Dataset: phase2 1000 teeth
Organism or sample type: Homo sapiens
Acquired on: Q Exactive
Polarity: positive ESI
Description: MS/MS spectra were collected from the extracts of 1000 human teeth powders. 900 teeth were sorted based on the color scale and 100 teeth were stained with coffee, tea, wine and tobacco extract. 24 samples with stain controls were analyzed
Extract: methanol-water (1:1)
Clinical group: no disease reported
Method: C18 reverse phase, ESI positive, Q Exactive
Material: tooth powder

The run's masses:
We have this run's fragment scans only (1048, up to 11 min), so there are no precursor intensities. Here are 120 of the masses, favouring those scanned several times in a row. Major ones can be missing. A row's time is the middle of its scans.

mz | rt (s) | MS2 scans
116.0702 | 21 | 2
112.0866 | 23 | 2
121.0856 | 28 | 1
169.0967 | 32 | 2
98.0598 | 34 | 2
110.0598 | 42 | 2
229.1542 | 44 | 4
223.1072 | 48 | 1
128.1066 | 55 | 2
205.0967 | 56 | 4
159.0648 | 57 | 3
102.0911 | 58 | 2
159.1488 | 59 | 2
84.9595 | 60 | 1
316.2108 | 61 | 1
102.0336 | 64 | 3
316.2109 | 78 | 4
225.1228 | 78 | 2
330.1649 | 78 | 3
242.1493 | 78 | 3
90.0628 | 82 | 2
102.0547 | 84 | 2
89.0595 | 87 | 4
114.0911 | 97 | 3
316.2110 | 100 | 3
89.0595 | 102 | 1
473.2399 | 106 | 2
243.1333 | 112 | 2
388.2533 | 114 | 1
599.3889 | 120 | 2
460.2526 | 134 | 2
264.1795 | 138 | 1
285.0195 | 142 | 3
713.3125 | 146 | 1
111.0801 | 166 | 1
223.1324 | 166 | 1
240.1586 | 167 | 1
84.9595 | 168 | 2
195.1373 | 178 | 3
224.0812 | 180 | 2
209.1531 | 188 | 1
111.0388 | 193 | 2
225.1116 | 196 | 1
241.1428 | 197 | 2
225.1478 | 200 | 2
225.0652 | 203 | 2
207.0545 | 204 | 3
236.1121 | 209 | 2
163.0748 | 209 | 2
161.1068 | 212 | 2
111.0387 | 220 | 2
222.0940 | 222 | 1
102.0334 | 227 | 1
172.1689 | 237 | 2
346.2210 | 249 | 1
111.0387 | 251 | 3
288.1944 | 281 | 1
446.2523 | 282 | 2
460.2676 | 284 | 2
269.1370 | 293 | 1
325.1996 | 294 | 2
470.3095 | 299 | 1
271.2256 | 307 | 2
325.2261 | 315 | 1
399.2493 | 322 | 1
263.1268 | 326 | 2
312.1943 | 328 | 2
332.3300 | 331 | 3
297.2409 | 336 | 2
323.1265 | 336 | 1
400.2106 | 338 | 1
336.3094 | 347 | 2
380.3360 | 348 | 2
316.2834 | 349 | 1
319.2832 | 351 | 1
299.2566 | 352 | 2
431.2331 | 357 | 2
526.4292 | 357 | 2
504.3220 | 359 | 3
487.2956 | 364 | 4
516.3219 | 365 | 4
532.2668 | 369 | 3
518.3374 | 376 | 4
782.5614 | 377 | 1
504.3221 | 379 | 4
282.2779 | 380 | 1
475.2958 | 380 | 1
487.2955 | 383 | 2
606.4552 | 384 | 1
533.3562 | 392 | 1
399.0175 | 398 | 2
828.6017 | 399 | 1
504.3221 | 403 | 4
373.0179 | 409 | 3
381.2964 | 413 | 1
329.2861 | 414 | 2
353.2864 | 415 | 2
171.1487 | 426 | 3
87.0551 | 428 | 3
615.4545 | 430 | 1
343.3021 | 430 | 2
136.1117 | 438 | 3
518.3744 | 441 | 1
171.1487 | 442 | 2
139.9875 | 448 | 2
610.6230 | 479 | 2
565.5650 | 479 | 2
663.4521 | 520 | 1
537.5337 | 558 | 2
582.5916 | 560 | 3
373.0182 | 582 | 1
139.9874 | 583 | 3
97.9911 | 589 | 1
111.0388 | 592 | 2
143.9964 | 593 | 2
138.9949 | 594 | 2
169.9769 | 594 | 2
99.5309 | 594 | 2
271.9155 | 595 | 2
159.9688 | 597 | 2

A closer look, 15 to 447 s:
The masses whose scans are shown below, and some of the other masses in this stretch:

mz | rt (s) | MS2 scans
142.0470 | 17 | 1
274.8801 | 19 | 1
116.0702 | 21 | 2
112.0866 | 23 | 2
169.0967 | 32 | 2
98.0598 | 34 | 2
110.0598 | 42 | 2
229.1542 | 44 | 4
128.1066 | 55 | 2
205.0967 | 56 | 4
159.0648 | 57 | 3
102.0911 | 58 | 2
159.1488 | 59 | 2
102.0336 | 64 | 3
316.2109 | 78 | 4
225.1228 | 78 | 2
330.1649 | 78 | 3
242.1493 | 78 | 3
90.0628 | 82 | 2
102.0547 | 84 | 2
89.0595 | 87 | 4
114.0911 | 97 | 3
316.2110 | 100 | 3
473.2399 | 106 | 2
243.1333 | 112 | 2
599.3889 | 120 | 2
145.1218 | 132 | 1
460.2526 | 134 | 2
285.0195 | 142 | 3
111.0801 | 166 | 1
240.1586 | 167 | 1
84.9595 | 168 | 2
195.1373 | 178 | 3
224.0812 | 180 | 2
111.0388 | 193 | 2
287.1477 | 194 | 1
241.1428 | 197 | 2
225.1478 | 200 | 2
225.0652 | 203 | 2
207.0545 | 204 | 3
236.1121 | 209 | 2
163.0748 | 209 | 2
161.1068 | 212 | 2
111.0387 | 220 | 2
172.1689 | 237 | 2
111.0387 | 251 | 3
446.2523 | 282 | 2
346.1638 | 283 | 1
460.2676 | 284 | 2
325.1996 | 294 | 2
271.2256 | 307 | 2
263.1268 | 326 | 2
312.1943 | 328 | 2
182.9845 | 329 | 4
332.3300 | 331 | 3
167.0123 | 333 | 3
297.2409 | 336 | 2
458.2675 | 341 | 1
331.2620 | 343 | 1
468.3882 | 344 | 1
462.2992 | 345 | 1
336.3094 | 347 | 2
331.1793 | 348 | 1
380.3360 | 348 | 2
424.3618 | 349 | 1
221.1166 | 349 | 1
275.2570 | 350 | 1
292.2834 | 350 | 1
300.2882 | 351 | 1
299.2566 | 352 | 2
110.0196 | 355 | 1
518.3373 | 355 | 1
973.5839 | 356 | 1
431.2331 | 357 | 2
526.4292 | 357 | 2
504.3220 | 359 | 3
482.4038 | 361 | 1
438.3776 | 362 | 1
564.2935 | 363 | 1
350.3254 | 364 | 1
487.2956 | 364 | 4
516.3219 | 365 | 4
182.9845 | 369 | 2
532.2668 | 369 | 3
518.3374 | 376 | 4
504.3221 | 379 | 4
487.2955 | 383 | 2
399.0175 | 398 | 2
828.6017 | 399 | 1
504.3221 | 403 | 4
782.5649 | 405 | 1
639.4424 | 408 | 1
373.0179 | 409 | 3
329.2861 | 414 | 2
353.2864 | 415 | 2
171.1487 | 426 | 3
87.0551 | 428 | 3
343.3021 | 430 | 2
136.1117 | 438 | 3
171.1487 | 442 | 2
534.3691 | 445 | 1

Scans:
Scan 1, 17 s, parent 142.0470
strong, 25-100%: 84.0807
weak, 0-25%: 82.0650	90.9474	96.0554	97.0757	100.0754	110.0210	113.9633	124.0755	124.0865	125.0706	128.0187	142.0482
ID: Formula: undetermined. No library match.

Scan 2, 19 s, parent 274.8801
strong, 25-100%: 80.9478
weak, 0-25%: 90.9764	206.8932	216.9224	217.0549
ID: Likely inorganic or metal-containing ion.

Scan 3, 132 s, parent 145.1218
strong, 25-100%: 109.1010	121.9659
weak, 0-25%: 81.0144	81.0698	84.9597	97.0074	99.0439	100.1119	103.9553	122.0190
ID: Likely formula C8H16O2 ([M+H]+, ion C8H17O2+). Some main peaks are unassigned, so the spectrum may be mixed.

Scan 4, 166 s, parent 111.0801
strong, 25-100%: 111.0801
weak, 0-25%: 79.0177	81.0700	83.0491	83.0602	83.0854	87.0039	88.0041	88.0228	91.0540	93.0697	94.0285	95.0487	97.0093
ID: Likely formula C7H10O ([M+H]+, ion C7H11O+).
Peak assignments:
m/z 81.0700 C6H9+ (CH2O lost)
m/z 83.0491 C5H7O+ (C2H4 lost)
m/z 83.0854 C6H11+ (CO lost)
m/z 93.0697 C7H9+ (H2O lost)
m/z 95.0487 C6H7O+ (CH4 lost)
m/z 111.0801 C7H11O+ precursor
Structure candidates for C7H10O [M+H]+, most likely first:
3-methyl-2-cyclohexen-1-one, CC1=CC(=O)CCC1 0.15
Norcamphor, O=C1CC2CCC1C2 0.07
1-(cyclopenten-1-yl)ethanone, CC(=O)C1=CCCC1 0.03
none of these 0.75

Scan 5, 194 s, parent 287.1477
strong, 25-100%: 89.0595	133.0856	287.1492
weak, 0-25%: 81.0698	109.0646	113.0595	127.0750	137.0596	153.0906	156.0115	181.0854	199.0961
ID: Precursor ion composition C14H23O6+; no structure assigned.
Peak assignments:
m/z 81.0698 C6H9+
m/z 89.0595 C4H9O2+
m/z 109.0646 C7H9O+
m/z 113.0595 C6H9O2+
m/z 127.0750 C7H11O2+
m/z 133.0856 C6H13O3+
m/z 137.0596 C8H9O2+
m/z 153.0906 C9H13O2+
m/z 181.0854 C10H13O3+
m/z 199.0961 C10H15O4+ (C4H8O2 lost)
m/z 287.1492 C14H23O6+ precursor

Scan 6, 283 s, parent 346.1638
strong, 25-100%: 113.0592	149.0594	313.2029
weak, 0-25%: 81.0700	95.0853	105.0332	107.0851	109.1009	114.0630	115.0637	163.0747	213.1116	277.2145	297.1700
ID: Likely formula C19H20O5 ([M+NH4]+, ion C19H24NO5+).
Peak assignments:
m/z 95.0853 C7H11+
m/z 105.0332 C7H5O+
m/z 109.1009 C8H13+
m/z 113.0592 C6H9O2+
m/z 149.0594 C9H9O2+
m/z 163.0747 C10H11O2+

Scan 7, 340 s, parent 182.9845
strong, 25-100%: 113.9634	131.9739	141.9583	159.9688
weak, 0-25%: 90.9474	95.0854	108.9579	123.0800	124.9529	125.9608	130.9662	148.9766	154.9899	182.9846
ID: Likely inorganic or metal-containing ion.

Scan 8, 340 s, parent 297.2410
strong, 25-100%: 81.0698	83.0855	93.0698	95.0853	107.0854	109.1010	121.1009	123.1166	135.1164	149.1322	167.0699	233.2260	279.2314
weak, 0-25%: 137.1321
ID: The ion is C18H33O3+.
Peak assignments:
m/z 81.0698 C6H9+
m/z 83.0855 C6H11+
m/z 93.0698 C7H9+
m/z 95.0853 C7H11+
m/z 107.0854 C8H11+
m/z 109.1010 C8H13+
m/z 121.1009 C9H13+
m/z 123.1166 C9H15+
m/z 135.1164 C10H15+
m/z 137.1321 C10H17+
m/z 149.1322 C11H17+
m/z 233.2260 C17H29+ (CH2O2 + H2O lost)
m/z 279.2314 C18H31O2+ (H2O lost)

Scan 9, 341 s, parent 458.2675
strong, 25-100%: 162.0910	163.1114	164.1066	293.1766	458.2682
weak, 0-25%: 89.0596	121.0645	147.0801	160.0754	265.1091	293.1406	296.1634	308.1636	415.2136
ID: Ion formula probably C30H36NO3+. Another ion of the same compound would help confirm this.
Peak assignments:
m/z 121.0645 C8H9O+
m/z 147.0801 C10H11O+
m/z 160.0754 C10H10NO+
m/z 162.0910 C10H12NO+
m/z 163.1114 C11H15O+
m/z 164.1066 C10H14NO+
m/z 265.1091 C17H15NO2+•
m/z 293.1406 C19H19NO2+•
m/z 293.1766 C20H23NO+•
m/z 296.1634 C19H22NO2+
m/z 308.1636 C20H22NO2+
m/z 415.2136 C27H29NO3+•
m/z 458.2682 C30H36NO3+ precursor

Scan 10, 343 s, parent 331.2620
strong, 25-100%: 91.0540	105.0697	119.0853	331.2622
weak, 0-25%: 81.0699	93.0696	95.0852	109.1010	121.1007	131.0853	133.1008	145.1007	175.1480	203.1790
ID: Likely formula C22H34O2 ([M+H]+, ion C22H35O2+).
Peak assignments:
m/z 81.0699 C6H9+
m/z 91.0540 C7H7+
m/z 93.0696 C7H9+
m/z 95.0852 C7H11+
m/z 105.0697 C8H9+
m/z 109.1010 C8H13+
m/z 119.0853 C9H11+
m/z 121.1007 C9H13+
m/z 131.0853 C10H11+
m/z 133.1008 C10H13+
m/z 145.1007 C11H13+
m/z 175.1480 C13H19+
m/z 203.1790 C15H23+
m/z 331.2622 C22H35O2+ precursor

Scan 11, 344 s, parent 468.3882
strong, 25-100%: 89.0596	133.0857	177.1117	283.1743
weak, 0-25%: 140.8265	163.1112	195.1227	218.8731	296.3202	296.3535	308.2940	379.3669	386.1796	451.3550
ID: Likely formula C24H50O7 ([M+NH4]+, ion C24H54NO7+). Class: Organooxygen compounds.
Peak assignments:
m/z 283.1743 C12H27O7+
Structure candidates for C24H50O7 [M+NH4]+, most likely first:
Hexaethylene glycol monododecyl ether, CCCCCCCCCCCCOCCOCCOCCOCCOCCOCCO 0.38
CCCCCCCCCCC(C)OCCOCCOCCOCCOCCOCCO (in silico) 0.05
none of these 0.57

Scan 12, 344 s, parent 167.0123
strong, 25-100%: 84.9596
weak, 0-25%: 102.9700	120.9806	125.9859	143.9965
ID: Likely inorganic or metal-containing ion.

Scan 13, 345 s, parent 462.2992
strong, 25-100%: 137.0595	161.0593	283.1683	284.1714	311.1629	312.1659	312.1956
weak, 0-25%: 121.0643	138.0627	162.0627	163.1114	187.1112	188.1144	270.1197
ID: Fragments with one fitting formula: 163.1114 C11H15O+. Formula: undetermined. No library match.

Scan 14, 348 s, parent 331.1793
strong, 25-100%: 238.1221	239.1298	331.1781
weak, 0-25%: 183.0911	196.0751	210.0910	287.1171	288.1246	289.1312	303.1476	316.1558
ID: The ion is C22H23N2O+.
Peak assignments:
m/z 183.0911 C12H11N2+
m/z 196.0751 C13H10NO+
m/z 238.1221 C16H16NO+ (C6H7N lost)
m/z 239.1298 C16H17NO+•
m/z 287.1171 C19H15N2O+ (C3H8 lost)
m/z 303.1476 C20H19N2O+ (C2H4 lost)
m/z 331.1781 C22H23N2O+ precursor

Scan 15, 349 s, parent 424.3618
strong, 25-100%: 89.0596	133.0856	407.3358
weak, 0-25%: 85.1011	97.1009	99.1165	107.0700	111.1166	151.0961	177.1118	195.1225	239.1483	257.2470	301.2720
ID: [M+NH4]+ of C22H46O6; probably Laureth-5, CCCCCCCCCCCCOCCOCCOCCOCCOCCO or a near isomer.
Peak assignments:
m/z 85.1011 C6H13+
m/z 151.0961 C6H15O4+
m/z 239.1483 C10H23O6+
m/z 407.3358 C22H47O6+ (NH3 lost)

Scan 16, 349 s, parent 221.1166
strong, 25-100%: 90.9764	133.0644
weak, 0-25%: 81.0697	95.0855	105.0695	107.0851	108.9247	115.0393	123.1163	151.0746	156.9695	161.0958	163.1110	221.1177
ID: Likely formula C13H16O3 ([M+H]+, ion C13H17O3+). Class: Benzene and substituted derivatives.
Peak assignments:
m/z 95.0855 C7H11+
m/z 107.0851 C8H11+
m/z 123.1163 C9H15+ (C4H2O3 lost)
m/z 133.0644 C9H9O+ (C4H8O2 lost)
m/z 151.0746 C9H11O2+ (C4H6O lost)
m/z 161.0958 C11H13O+ (C2H4O2 lost)
m/z 221.1177 C13H17O3+ precursor
Structure candidates for C13H16O3 [M+H]+, most likely first:
Cc1cc(C)cc(C(=O)OCC=CCO)c1 (in silico) 0.05
Cc1ccc(C(=O)OCC=CCO)c(C)c1 (in silico) 0.05
Cc1cccc(C(=O)OCC=CCO)c1C (in silico) 0.04
none of these 0.86

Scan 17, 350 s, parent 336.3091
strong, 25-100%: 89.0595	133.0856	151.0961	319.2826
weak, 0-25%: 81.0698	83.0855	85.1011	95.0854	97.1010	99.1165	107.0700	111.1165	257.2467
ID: [M+NH4]+ of C18H38O4; probably Triethylene Glycol Monododecyl Ether, CCCCCCCCCCCCOCCOCCOCCO or a near isomer. Class: Organooxygen compounds.
Peak assignments:
m/z 85.1011 C6H13+
m/z 107.0700 C4H11O3+
m/z 151.0961 C6H15O4+
m/z 319.2826 C18H39O4+ (NH3 lost)

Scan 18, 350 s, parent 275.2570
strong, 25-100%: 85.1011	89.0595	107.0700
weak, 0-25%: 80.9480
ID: [M+H]+ of C16H34O3; probably 2-(2-dodecoxyethoxy)ethanol, CCCCCCCCCCCCOCCOCCO or a near isomer.
Peak assignments:
m/z 85.1011 C6H13+
m/z 107.0700 C4H11O3+

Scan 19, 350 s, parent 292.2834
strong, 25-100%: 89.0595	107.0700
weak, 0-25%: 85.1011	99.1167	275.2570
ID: Appears at about the same time as scan 18, and together they fit one molecule, C16H34O3, as [M+H]+ there and [M+NH4]+ here. Tentatively 2-(2-dodecoxyethoxy)ethanol, CCCCCCCCCCCCOCCOCCO or a related isomer (C16H34O3, [M+NH4]+).
Peak assignments:
m/z 85.1011 C6H13+
m/z 107.0700 C4H11O3+
m/z 275.2570 C16H35O3+ (NH3 lost)

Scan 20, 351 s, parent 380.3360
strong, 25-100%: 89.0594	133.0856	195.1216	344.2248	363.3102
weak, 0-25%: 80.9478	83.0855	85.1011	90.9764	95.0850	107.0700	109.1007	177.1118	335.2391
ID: [M+NH4]+ of C20H42O5; probably 3,6,9,12-Tetraoxatetracosan-1-ol, CCCCCCCCCCCCOCCOCCOCCOCCO or a near isomer.
Peak assignments:
m/z 83.0855 C6H11+
m/z 85.1011 C6H13+
m/z 95.0850 C7H11+
m/z 107.0700 C4H11O3+
m/z 109.1007 C8H13+
m/z 195.1216 C8H19O5+
m/z 363.3102 C20H43O5+ (NH3 lost)

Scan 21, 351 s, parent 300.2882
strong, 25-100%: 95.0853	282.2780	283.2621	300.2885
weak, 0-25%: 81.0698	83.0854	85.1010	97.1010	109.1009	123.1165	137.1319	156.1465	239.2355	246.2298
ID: [M+H]+ of C18H37NO2; probably Palmitoylethanolamide, CCCCCCCCCCCCCCCC(=O)NCCO or a near isomer.
Peak assignments:
m/z 81.0698 C6H9+
m/z 83.0854 C6H11+
m/z 85.1010 C6H13+
m/z 95.0853 C7H11+
m/z 97.1010 C7H13+
m/z 109.1009 C8H13+
m/z 123.1165 C9H15+
m/z 137.1319 C10H17+
m/z 239.2355 C16H31O+ (C2H7NO lost)
m/z 282.2780 C18H36NO+ (H2O lost)
m/z 283.2621 C18H35O2+ (NH3 lost)
m/z 300.2885 C18H38NO2+ precursor

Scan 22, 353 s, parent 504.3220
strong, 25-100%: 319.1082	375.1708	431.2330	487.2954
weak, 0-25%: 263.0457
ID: [M+NH4]+ of C29H43O4P; best candidate, uncertain: CC(C)(C)c1cc2c(c(C(C)(C)C)c1)OP(=O)(O)Oc1c(cc(C(C)(C)C)cc1C(C)(C)C)C2.
Peak assignments:
m/z 263.0457 C13H12O4P+
m/z 319.1082 C17H20O4P+
m/z 375.1708 C21H28O4P+
m/z 431.2330 C25H36O4P+ (C4H11N lost)
m/z 487.2954 C29H44O4P+ (NH3 lost)
Structure candidates for C29H43O4P [M+NH4]+, most likely first:
CC(C)(C)c1cc2c(c(C(C)(C)C)c1)OP(=O)(O)Oc1c(cc(C(C)(C)C)cc1C(C)(C)C)C2 0.63
none of these 0.37

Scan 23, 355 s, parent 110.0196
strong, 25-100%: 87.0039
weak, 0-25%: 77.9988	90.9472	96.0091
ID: Likely inorganic or metal-containing ion. A better scan would help confirm this.

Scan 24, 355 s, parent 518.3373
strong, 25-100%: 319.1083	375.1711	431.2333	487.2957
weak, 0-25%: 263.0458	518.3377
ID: Mass differences fit CH5N to 487.2957. Candidate ion formulas, none certain: C30H49NO4P+ 0.39. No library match.

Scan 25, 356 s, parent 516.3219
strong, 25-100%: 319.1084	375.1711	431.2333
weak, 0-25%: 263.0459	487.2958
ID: Ion formula probably C32H42N3O3+. A better scan would help confirm this.
Peak assignments:
m/z 319.1084 C19H15N2O3+
m/z 375.1711 C23H23N2O3+
m/z 431.2333 C27H31N2O3+ (C5H11N lost)
m/z 487.2958 C31H39N2O3+ (CH3N lost)

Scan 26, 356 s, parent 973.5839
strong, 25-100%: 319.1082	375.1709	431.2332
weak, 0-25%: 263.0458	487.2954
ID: Appears at about the same time as scan 22, and together they fit one molecule, C29H43O4P, as [M+NH4]+ there and [2M+H]+ here. So this ion is probably C58H87O8P2+.
Peak assignments:
m/z 263.0458 C13H12O4P+
m/z 319.1082 C17H20O4P+
m/z 375.1709 C21H28O4P+

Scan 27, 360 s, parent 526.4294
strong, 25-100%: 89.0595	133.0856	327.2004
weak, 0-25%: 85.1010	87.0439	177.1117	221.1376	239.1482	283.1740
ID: Likely formula C27H56O8 ([M+NH4]+, ion C27H60NO8+). Class: Organooxygen compounds.
Peak assignments:
m/z 283.1740 C12H27O7+
m/z 327.2004 C14H31O8+
Structure candidates for C27H56O8 [M+NH4]+, most likely first:
CCCCCCCCCCCCCOCCOCCOCCOCCOCCOCCOCCO 0.19
CCCCCCCCCCCC(C)OCCOCCOCCOCCOCCOCCOCCO (in silico) 0.10
none of these 0.71

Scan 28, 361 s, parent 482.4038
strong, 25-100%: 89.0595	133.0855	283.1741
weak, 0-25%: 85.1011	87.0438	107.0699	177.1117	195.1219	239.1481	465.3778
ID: Likely formula C25H52O7 ([M+NH4]+, ion C25H56NO7+).
Peak assignments:
m/z 85.1011 C6H13+
m/z 195.1219 C8H19O5+
m/z 239.1481 C10H23O6+
m/z 283.1741 C12H27O7+
m/z 465.3778 C25H53O7+ (NH3 lost)
Structure candidates for C25H52O7 [M+NH4]+, most likely first:
CCCCCCCCCCCCCOCCOCCOCCOCCOCCOCCO 0.27
CCCCCCCCCCCC(C)OCCOCCOCCOCCOCCOCCO (in silico) 0.08
none of these 0.65

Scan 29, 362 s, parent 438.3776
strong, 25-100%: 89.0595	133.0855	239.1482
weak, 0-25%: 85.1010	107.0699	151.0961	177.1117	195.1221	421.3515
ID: Likely formula C23H48O6 ([M+NH4]+, ion C23H52NO6+).
Peak assignments:
m/z 151.0961 C6H15O4+
m/z 195.1221 C8H19O5+
m/z 239.1482 C10H23O6+
Structure candidates for C23H48O6 [M+NH4]+, most likely first:
2-[2-[2-[2-(2-tridecoxyethoxy)ethoxy]ethoxy]ethoxy]ethanol, CCCCCCCCCCCCCOCCOCCOCCOCCOCCO 0.20
CCCCCCCCCCCC(C)OCCOCCOCCOCCOCCO (in silico) 0.11
none of these 0.69

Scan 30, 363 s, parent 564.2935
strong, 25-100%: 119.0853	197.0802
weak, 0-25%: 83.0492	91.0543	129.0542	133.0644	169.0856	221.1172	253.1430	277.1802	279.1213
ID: Ion formula probably C31H43NNaO7+. Another ion of the same compound would help confirm this.
Peak assignments:
m/z 119.0853 C9H11+
m/z 129.0542 C6H9O3+
m/z 133.0644 C9H9O+
m/z 169.0856 C9H13O3+
m/z 197.0802 C10H13O4+
m/z 253.1430 C14H21O4+
m/z 277.1802 C17H25O3+

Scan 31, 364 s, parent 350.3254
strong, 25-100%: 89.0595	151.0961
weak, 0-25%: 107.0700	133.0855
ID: Tentatively 2-[2-(2-tridecoxyethoxy)ethoxy]ethanol, CCCCCCCCCCCCCOCCOCCOCCO or a related isomer (C19H40O4, [M+NH4]+).
Peak assignments:
m/z 107.0700 C4H11O3+
m/z 151.0961 C6H15O4+

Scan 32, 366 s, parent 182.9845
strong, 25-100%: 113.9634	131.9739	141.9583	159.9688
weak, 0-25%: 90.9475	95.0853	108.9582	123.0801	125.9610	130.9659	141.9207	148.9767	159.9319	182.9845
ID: Likely inorganic or metal-containing ion.

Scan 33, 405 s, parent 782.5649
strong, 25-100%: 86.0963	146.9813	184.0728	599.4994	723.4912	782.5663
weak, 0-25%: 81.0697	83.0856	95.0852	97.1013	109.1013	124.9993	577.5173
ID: The ion is C42H82NNaO8P+.
Peak assignments:
m/z 81.0697 C6H9+
m/z 83.0856 C6H11+
m/z 86.0963 C5H12N+
m/z 95.0852 C7H11+
m/z 146.9813 C2H5NaO4P+
m/z 723.4912 C39H73NaO8P+ (C3H9N lost)
m/z 782.5663 C42H82NNaO8P+ precursor

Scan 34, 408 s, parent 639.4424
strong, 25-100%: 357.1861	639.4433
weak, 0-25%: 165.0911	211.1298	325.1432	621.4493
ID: Fragments with one fitting formula: 165.0911 C10H13O2+. Candidate ion formulas, none certain: C34H64NaO9+ 0.11. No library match.

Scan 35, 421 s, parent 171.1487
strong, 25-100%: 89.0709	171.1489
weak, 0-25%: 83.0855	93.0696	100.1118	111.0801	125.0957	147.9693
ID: Likely formula C9H18N2O ([M+H]+, ion C9H19N2O+).
Peak assignments:
m/z 83.0855 C6H11+ (C3H8N2O lost)
m/z 89.0709 C3H9N2O+ (C6H10 lost)
m/z 100.1118 C6H14N+ (C3H5NO lost)
m/z 111.0801 C7H11O+ (C2H8N2 lost)
m/z 171.1489 C9H19N2O+ precursor
Structure candidates for C9H18N2O [M+H]+, most likely first:
1-Cyclohexyl-3-ethylurea, CCNC(=O)NC1CCCCC1 0.24
2-amino-N-cyclohexylpropanamide, CC(N)C(=O)NC1CCCCC1 0.07
none of these 0.69

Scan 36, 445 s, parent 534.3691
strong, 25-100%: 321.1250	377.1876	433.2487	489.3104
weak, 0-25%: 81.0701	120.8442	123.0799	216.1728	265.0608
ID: C31H53NO4P+ fits the precursor's mass; [M+H]+ of C31H52NO4P. Structure not assigned.
Peak assignments:
m/z 81.0701 C6H9+
m/z 123.0799 C8H11O+
m/z 265.0608 C13H14O4P+
m/z 321.1250 C17H22O4P+
m/z 377.1876 C21H30O4P+
m/z 433.2487 C25H38O4P+
m/z 489.3104 C29H46O4P+ (C2H7N lost)

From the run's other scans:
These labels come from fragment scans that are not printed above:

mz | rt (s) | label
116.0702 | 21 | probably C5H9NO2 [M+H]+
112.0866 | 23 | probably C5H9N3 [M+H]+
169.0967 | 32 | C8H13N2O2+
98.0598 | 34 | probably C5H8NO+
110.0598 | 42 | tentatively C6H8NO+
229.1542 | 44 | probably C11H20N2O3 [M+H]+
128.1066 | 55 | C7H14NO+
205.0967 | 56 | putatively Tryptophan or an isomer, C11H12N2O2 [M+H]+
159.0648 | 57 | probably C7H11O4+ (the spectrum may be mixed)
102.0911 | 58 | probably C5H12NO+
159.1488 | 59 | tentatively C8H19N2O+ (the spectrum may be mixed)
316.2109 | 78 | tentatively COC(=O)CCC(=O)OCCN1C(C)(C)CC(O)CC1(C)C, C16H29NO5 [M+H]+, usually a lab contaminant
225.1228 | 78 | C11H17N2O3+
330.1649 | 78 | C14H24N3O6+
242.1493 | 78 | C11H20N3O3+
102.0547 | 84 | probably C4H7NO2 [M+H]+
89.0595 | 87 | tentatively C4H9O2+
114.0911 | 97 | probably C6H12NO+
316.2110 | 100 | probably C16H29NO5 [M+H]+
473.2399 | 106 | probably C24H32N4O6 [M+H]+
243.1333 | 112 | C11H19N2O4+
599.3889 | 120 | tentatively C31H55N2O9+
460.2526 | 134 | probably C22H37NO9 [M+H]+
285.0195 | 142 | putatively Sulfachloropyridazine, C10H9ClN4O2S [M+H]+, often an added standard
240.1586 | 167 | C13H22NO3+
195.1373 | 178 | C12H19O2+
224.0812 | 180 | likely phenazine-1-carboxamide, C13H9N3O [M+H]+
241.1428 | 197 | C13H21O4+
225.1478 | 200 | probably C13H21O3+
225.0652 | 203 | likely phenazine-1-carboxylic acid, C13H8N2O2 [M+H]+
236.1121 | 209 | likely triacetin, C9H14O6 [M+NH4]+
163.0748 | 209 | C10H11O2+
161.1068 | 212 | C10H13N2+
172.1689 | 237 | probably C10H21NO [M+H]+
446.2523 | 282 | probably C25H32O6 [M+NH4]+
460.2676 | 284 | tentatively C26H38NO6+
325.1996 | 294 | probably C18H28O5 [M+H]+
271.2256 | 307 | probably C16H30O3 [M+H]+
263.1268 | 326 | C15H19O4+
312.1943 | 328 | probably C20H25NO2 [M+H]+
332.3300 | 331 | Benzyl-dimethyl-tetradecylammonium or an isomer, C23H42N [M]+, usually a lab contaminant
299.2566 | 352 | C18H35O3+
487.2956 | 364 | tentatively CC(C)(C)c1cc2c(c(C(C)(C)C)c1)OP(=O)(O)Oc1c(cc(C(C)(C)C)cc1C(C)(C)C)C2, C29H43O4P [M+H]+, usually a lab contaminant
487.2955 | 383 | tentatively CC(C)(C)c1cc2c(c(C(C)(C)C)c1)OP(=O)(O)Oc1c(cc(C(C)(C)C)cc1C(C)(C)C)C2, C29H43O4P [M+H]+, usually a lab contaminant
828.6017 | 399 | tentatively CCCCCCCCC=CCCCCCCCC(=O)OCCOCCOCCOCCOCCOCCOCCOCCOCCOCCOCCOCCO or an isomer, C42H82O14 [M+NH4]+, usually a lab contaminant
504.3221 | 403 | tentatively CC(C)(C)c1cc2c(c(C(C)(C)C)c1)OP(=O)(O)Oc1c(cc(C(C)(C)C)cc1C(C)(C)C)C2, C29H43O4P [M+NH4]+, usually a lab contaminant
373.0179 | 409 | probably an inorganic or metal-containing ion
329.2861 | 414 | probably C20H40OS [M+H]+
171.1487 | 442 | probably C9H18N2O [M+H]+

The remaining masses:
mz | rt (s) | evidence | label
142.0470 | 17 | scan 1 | unknown
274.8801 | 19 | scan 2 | probably an inorganic or metal-containing ion
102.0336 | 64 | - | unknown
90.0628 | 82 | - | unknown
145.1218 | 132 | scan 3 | probably C8H16O2 [M+H]+ (the spectrum may be mixed)
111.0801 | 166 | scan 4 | probably C7H10O [M+H]+
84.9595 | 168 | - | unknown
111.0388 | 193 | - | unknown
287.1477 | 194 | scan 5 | C14H23O6+
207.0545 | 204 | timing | probably [M+H-H2O]+ of the molecule that gives 225.0652 (likely phenazine-1-carboxylic acid)
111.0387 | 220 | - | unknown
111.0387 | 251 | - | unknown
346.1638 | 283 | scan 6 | probably C19H20O5 [M+NH4]+
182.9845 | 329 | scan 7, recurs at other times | probably an inorganic or metal-containing ion (perhaps background, or a peak's tail)
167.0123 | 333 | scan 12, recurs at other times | probably an inorganic or metal-containing ion (perhaps background, or a peak's tail)
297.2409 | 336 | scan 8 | C18H33O3+
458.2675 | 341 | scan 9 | tentatively C30H36NO3+
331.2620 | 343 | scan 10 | probably C22H34O2 [M+H]+
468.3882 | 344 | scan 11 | probably C24H50O7 [M+NH4]+, in a PEG-type series, so probably a contaminant
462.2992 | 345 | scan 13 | unknown
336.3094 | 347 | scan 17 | likely Triethylene Glycol Monododecyl Ether or an isomer, C18H38O4 [M+NH4]+, usually a lab contaminant
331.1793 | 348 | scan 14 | C22H23N2O+
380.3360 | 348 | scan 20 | likely 3,6,9,12-Tetraoxatetracosan-1-ol or an isomer, C20H42O5 [M+NH4]+, usually a lab contaminant
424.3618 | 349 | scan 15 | likely Laureth-5 or an isomer, C22H46O6 [M+NH4]+, usually a lab contaminant
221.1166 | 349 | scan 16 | probably C13H16O3 [M+H]+
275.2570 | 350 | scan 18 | likely 2-(2-dodecoxyethoxy)ethanol or an isomer, C16H34O3 [M+H]+, usually a lab contaminant
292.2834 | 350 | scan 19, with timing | probably [M+NH4]+ of the molecule that gives 275.2570 (likely 2-(2-dodecoxyethoxy)ethanol or an isomer), usually a lab contaminant
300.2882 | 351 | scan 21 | likely Palmitoylethanolamide or an isomer, C18H37NO2 [M+H]+
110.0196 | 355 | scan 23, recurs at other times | probably an inorganic or metal-containing ion (perhaps background, or a peak's tail)
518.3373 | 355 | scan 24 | unknown
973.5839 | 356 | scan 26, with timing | probably [2M+H]+ of the molecule that gives 504.3220 (C29H43O4P), usually a lab contaminant
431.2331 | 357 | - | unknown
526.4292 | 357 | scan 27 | probably C27H56O8 [M+NH4]+, in a PEG-type series, so probably a contaminant
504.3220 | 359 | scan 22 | tentatively CC(C)(C)c1cc2c(c(C(C)(C)C)c1)OP(=O)(O)Oc1c(cc(C(C)(C)C)cc1C(C)(C)C)C2, C29H43O4P [M+NH4]+, usually a lab contaminant
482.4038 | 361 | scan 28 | probably C25H52O7 [M+NH4]+, in a PEG-type series, so probably a contaminant
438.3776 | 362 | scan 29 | probably C23H48O6 [M+NH4]+, in a PEG-type series, so probably a contaminant
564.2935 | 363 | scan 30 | tentatively C31H43NNaO7+
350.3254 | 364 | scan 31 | tentatively 2-[2-(2-tridecoxyethoxy)ethoxy]ethanol or an isomer, C19H40O4 [M+NH4]+, usually a lab contaminant
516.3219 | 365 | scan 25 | tentatively C32H42N3O3+
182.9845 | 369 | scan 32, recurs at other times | probably an inorganic or metal-containing ion (perhaps background, or a peak's tail)
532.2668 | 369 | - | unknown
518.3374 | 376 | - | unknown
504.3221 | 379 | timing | probably [M+NH4]+ of the molecule that gives 487.2955 (C29H43O4P), usually a lab contaminant
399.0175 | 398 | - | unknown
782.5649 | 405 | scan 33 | C42H82NNaO8P+
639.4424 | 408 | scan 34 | unknown
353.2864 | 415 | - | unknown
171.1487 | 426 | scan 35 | probably C9H18N2O [M+H]+
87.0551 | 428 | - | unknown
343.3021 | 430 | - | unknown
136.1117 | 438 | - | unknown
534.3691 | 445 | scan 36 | probably C31H52NO4P [M+H]+

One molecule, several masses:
- At 203 s, 2 masses probably come from one molecule, likely phenazine-1-carboxylic acid (C13H8N2O2): 225.0652 [M+H]+ and 207.0545 [M+H-H2O]+.
- At 350 s, 2 masses probably come from one molecule, likely 2-(2-dodecoxyethoxy)ethanol or an isomer (C16H34O3), usually a lab contaminant: 275.2570 [M+H]+ and 292.2834 [M+NH4]+.
- At 359 s, 2 masses probably come from one molecule, tentatively CC(C)(C)c1cc2c(c(C(C)(C)C)c1)OP(=O)(O)Oc1c(cc(C(C)(C)C)cc1C(C)(C)C)C2 (C29H43O4P), usually a lab contaminant: 504.3220 [M+NH4]+ and 973.5839 [2M+H]+.
- At 383 s, 2 masses probably come from one molecule, tentatively CC(C)(C)c1cc2c(c(C(C)(C)C)c1)OP(=O)(O)Oc1c(cc(C(C)(C)C)cc1C(C)(C)C)C2 (C29H43O4P), usually a lab contaminant: 487.2955 [M+H]+ and 504.3221 [M+NH4]+.